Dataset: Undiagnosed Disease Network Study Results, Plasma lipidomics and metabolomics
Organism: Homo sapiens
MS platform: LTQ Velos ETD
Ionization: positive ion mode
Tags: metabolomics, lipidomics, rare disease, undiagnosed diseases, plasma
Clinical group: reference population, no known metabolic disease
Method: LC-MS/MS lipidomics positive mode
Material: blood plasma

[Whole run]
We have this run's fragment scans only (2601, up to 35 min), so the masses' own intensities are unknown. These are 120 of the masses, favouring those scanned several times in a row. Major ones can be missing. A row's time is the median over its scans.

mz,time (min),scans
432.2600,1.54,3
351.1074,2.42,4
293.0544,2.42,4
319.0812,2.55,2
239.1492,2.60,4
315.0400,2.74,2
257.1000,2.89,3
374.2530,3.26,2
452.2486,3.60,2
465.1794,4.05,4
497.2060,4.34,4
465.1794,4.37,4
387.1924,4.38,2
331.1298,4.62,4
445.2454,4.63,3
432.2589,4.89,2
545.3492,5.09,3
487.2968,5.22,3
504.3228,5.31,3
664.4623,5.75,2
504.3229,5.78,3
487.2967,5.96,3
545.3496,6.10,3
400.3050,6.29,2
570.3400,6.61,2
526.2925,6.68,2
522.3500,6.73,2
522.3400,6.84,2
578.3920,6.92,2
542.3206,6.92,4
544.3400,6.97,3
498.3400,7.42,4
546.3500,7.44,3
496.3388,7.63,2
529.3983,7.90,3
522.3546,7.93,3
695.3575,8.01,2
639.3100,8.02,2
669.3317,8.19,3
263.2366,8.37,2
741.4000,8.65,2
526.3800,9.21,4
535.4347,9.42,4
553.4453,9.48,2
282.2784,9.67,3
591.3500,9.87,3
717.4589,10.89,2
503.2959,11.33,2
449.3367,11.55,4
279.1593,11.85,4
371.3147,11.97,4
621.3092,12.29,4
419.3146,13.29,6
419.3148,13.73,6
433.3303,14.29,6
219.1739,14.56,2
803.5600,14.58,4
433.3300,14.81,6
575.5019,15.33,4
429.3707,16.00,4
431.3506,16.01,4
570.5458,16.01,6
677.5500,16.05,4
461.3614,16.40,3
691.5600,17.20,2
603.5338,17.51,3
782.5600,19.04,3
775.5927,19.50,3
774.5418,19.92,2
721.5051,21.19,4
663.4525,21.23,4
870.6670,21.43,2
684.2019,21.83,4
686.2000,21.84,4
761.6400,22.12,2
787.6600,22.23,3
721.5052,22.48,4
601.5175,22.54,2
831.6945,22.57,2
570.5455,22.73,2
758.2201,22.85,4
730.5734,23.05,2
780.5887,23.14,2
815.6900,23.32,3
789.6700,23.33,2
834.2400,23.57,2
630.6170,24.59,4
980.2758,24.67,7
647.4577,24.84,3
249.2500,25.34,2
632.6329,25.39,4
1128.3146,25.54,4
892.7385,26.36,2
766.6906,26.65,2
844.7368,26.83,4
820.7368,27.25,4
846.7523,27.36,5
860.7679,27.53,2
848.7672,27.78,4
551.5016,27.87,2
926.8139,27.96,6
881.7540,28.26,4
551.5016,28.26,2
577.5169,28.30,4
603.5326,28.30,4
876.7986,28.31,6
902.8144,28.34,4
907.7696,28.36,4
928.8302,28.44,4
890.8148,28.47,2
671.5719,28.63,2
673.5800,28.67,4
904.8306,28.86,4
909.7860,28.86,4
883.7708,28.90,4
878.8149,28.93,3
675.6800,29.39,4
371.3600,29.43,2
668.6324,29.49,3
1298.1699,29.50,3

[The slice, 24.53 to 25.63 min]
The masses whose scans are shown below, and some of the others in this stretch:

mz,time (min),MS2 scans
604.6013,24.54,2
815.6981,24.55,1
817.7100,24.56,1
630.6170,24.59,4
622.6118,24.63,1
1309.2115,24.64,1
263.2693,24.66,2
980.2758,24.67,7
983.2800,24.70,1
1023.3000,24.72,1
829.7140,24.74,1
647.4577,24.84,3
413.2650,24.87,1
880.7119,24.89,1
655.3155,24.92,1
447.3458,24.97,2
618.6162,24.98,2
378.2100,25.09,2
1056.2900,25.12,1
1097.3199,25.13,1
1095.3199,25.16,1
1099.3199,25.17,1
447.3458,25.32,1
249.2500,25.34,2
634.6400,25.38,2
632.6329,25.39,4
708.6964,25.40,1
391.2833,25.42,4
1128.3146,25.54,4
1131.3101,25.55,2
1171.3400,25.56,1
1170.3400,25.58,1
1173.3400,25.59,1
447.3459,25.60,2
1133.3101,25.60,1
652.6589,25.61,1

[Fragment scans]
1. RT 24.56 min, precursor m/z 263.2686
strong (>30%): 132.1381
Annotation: Best ion formula, uncertain: C14H35N2O2+.
Peak formulas, by exact mass:
  132.1381 = C7H18NO+

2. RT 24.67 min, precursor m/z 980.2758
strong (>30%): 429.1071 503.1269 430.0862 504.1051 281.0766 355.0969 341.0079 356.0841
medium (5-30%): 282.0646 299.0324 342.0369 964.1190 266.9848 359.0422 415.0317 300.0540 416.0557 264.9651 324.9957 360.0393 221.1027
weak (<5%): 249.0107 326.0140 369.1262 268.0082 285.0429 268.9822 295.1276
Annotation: C45H51NNaO22+; most likely C45H51NO22 as [M+Na]+. No structure assigned. This scan alone may not settle the call.
Peak formulas, by exact mass:
  266.9848 = C6H5NO11+•
  268.0082 = C10H6NO8+
  282.0646 = C18H11NaO2+•
  326.0140 = C12H8NO10+
  355.0969 = C23H15O4+
  359.0422 = C8H16NaO14+
  369.1262 = C28H17O+
  415.0317 = C10H16NaO16+
  503.1269 = C35H19O4+

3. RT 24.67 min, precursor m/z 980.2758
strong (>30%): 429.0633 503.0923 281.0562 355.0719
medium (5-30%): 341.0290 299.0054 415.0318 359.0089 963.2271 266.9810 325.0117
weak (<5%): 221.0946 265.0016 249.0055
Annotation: C45H51NNaO22+; most likely C45H51NO22 as [M+Na]+. No structure assigned. This scan alone may not settle the call.
Peak formulas, by exact mass:
  281.0562 = C18H10NaO2+
  341.0290 = C17H9O8+
  415.0318 = C10H16NaO16+
  429.0633 = C15H18NaO13+

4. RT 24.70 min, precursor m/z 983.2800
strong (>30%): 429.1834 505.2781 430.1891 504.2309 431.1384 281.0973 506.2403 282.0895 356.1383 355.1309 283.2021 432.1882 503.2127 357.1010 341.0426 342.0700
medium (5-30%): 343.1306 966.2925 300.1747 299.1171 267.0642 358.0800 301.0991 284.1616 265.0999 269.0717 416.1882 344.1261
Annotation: Best ion formula, uncertain: C43H52NO25+. What was isolated is the M+1 isotope of that ion.

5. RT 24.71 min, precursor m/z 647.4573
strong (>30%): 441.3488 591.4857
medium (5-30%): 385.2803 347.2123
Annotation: C42H64O3P+; most likely C42H63O3P as [M+H]+. No structure assigned. Likely class: Benzene and substituted derivatives. This scan alone may not settle the call.
Candidates for C42H63O3P [M+H]+, with the chance of each:
  0.39 Irgafos 168, CC(C)(C)c1ccc(OP(Oc2ccc(C(C)(C)C)cc2C(C)(C)C)Oc2ccc(C(C)(C)C)cc2C(C)(C)C)c(C(C)(C)C)c1
  0.03 tris(3,5-ditert-butylphenyl) phosphite, CC(C)(C)c1cc(OP(Oc2cc(C(C)(C)C)cc(C(C)(C)C)c2)Oc2cc(C(C)(C)C)cc(C(C)(C)C)c2)cc(C(C)(C)C)c1
  0.58 not listed
Peak formulas, by exact mass:
  441.3488 = C26H50O3P+

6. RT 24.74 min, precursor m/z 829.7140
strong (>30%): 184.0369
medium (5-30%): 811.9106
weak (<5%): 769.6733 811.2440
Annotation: Best ion formula, uncertain: C48H98N2O6P+.
Peak formulas, by exact mass:
  184.0369 = C4H11NO5P+

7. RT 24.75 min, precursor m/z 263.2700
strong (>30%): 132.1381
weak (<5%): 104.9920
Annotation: Best ion formula, uncertain: C14H35N2O2+.
Peak formulas, by exact mass:
  132.1381 = C7H18NO+

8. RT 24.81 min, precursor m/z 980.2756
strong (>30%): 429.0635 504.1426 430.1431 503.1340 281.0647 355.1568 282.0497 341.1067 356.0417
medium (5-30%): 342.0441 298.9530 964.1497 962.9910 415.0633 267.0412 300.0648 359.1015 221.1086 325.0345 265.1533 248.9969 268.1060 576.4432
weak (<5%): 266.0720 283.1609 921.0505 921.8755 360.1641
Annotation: C45H51NNaO22+; most likely C45H51NO22 as [M+Na]+. No structure assigned. This scan alone may not settle the call.
Peak formulas, by exact mass:
  281.0647 = C13H13O7+
  282.0497 = C14H11NaO5+•
  300.0648 = C19H10NO3+
  325.0345 = C17H9O7+
  341.1067 = C12H21O11+
  342.0441 = C13H12NO10+
  355.1568 = C24H21NO2+•
  356.0417 = C8H15NNaO13+
  360.1641 = C16H26NO8+
  415.0633 = C18H16NaO10+
  429.0635 = C15H18NaO13+
  430.1431 = C29H20NO3+

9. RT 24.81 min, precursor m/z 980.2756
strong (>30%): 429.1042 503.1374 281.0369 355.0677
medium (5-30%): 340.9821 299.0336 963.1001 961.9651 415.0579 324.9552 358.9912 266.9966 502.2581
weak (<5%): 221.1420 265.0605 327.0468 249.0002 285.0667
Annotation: C45H51NNaO22+; most likely C45H51NO22 as [M+Na]+. No structure assigned. This scan alone may not settle the call.
Peak formulas, by exact mass:
  355.0677 = C18H13NO7+•
  502.2581 = C31H36NO5+

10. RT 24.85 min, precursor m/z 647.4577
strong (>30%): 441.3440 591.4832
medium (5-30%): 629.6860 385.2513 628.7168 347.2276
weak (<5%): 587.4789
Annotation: Composition C42H64O3P+; not identified further. This scan alone may not settle the call.

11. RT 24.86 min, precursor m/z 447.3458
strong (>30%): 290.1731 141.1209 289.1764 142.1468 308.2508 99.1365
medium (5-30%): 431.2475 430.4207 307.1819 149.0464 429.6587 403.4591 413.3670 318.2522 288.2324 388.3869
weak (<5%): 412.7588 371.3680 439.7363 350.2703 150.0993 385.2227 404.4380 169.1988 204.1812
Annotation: Best ion formula, uncertain: C28H47O4+. Some main peaks are unassigned, so the spectrum may be mixed.

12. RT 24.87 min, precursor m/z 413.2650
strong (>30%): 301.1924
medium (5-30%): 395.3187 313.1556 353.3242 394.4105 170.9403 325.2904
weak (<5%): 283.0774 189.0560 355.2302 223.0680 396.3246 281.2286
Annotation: Best ion formula, uncertain: C24H38NaO4+. This scan alone may not settle the call.

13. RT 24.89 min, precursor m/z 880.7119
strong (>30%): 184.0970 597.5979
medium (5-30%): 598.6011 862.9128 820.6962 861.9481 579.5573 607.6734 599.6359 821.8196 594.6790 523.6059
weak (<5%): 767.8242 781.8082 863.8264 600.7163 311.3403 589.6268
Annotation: Probably PC O-44:4, C52H98NO7P, as [M+H]+. This scan alone may not settle the call.
Peak formulas, by exact mass:
  184.0970 = C9H14NO3+
  597.5979 = C42H77O+
  598.6011 = C42H78O+•
  607.6734 = C42H87O+
  820.6962 = C50H95NO5P+ loss of C2H4O2

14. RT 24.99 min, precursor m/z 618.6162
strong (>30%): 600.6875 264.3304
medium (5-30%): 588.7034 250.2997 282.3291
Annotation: Likely inorganic or metal-containing ion. This scan alone may not settle the call.

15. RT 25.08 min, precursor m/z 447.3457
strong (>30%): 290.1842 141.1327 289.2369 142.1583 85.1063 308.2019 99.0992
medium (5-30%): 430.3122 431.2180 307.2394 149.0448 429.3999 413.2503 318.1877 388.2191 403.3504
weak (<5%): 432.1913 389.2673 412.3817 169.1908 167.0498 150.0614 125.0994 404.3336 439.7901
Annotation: Best ion formula, uncertain: C28H47O4+. Some main peaks are unassigned, so the spectrum may be mixed.

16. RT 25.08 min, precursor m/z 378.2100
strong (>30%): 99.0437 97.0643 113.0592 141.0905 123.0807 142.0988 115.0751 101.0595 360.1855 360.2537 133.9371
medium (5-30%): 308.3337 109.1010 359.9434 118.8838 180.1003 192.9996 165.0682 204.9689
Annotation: Best ion formula, uncertain: C17H32NO8+. This scan alone may not settle the call.
Peak formulas, by exact mass:
  97.0643 = C6H9O+
  99.0437 = C5H7O2+
  101.0595 = C5H9O2+
  109.1010 = C8H13+
  113.0592 = C6H9O2+
  115.0751 = C6H11O2+
  123.0807 = C8H11O+
  141.0905 = C8H13O2+

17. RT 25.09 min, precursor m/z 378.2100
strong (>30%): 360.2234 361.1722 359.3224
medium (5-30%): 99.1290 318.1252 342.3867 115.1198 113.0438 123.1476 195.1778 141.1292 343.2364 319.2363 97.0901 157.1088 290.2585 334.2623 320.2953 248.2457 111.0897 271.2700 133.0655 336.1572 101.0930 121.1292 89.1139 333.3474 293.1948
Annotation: Best ion formula, uncertain: C17H32NO8+. This scan alone may not settle the call.

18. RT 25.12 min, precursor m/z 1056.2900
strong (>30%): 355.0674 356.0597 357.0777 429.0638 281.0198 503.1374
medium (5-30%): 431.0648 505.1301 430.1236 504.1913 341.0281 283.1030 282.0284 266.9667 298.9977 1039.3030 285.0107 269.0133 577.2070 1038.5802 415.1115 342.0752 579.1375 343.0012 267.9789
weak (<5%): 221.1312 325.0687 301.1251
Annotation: Likely siloxane background ion. This scan alone may not settle the call.

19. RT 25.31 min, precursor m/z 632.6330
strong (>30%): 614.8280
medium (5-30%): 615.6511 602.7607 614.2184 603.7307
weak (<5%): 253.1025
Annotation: Likely inorganic or metal-containing ion.

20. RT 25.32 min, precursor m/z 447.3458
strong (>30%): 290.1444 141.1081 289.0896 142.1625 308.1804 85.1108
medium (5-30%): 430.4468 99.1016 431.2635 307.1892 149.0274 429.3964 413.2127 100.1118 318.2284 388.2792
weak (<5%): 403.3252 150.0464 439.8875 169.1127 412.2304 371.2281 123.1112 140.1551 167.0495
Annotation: Best ion formula, uncertain: C28H47O4+. Some main peaks are unassigned, so the spectrum may be mixed.

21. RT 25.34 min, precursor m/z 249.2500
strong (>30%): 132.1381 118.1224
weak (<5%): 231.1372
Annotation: No confident match or formula.

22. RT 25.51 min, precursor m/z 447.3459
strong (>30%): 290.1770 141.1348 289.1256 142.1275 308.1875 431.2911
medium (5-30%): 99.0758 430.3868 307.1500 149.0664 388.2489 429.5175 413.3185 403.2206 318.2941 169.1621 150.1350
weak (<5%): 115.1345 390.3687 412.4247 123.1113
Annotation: Best ion formula, uncertain: C28H47O4+. Some main peaks are unassigned, so the spectrum may be mixed.

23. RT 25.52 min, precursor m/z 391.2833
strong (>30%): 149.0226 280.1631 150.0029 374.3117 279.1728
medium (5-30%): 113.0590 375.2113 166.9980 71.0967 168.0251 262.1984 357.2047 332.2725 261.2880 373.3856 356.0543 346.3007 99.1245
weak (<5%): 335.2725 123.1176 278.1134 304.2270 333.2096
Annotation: Composition C24H39O4+; not identified further. Some main peaks are unassigned, so the spectrum may be mixed.

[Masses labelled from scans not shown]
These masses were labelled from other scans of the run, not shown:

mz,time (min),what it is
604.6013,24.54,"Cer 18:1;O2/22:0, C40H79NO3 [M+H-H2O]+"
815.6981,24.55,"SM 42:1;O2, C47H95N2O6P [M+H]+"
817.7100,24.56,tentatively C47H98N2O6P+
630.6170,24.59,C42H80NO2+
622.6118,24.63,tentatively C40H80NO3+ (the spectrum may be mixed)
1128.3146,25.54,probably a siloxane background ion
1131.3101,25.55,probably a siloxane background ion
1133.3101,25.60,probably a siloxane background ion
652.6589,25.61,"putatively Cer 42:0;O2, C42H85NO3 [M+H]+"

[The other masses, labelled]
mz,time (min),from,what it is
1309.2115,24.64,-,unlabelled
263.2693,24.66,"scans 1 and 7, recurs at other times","tentatively C14H35N2O2+ (perhaps background, or a peak's tail)"
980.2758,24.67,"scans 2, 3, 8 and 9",probably C45H51NO22 [M+Na]+
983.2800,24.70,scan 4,perhaps an isotope peak of C43H52NO25+
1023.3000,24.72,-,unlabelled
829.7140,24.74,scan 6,tentatively C48H98N2O6P+
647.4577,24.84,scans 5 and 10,probably C42H63O3P [M+H]+
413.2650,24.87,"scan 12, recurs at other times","tentatively C24H38NaO4+ (perhaps background, or a peak's tail)"
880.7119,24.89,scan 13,"likely PC O-44:4, C52H98NO7P [M+H]+"
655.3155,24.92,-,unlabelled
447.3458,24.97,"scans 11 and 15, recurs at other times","tentatively C28H47O4+ (the spectrum may be mixed) (perhaps background, or a peak's tail)"
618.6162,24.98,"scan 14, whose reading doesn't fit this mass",unlabelled
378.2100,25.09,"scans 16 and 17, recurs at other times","tentatively C17H32NO8+ (perhaps background, or a peak's tail)"
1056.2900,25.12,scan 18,probably a siloxane background ion
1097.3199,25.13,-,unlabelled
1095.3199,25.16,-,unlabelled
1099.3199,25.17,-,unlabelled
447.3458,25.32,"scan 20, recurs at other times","tentatively C28H47O4+ (the spectrum may be mixed) (perhaps background, or a peak's tail)"
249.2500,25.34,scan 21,unlabelled
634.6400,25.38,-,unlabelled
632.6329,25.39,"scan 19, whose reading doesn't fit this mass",unlabelled
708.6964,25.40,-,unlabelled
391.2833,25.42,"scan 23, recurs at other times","probably C24H39O4+ (the spectrum may be mixed) (perhaps background, or a peak's tail)"
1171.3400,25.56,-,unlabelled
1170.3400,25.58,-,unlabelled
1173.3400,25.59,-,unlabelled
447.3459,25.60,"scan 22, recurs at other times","tentatively C28H47O4+ (the spectrum may be mixed) (perhaps background, or a peak's tail)"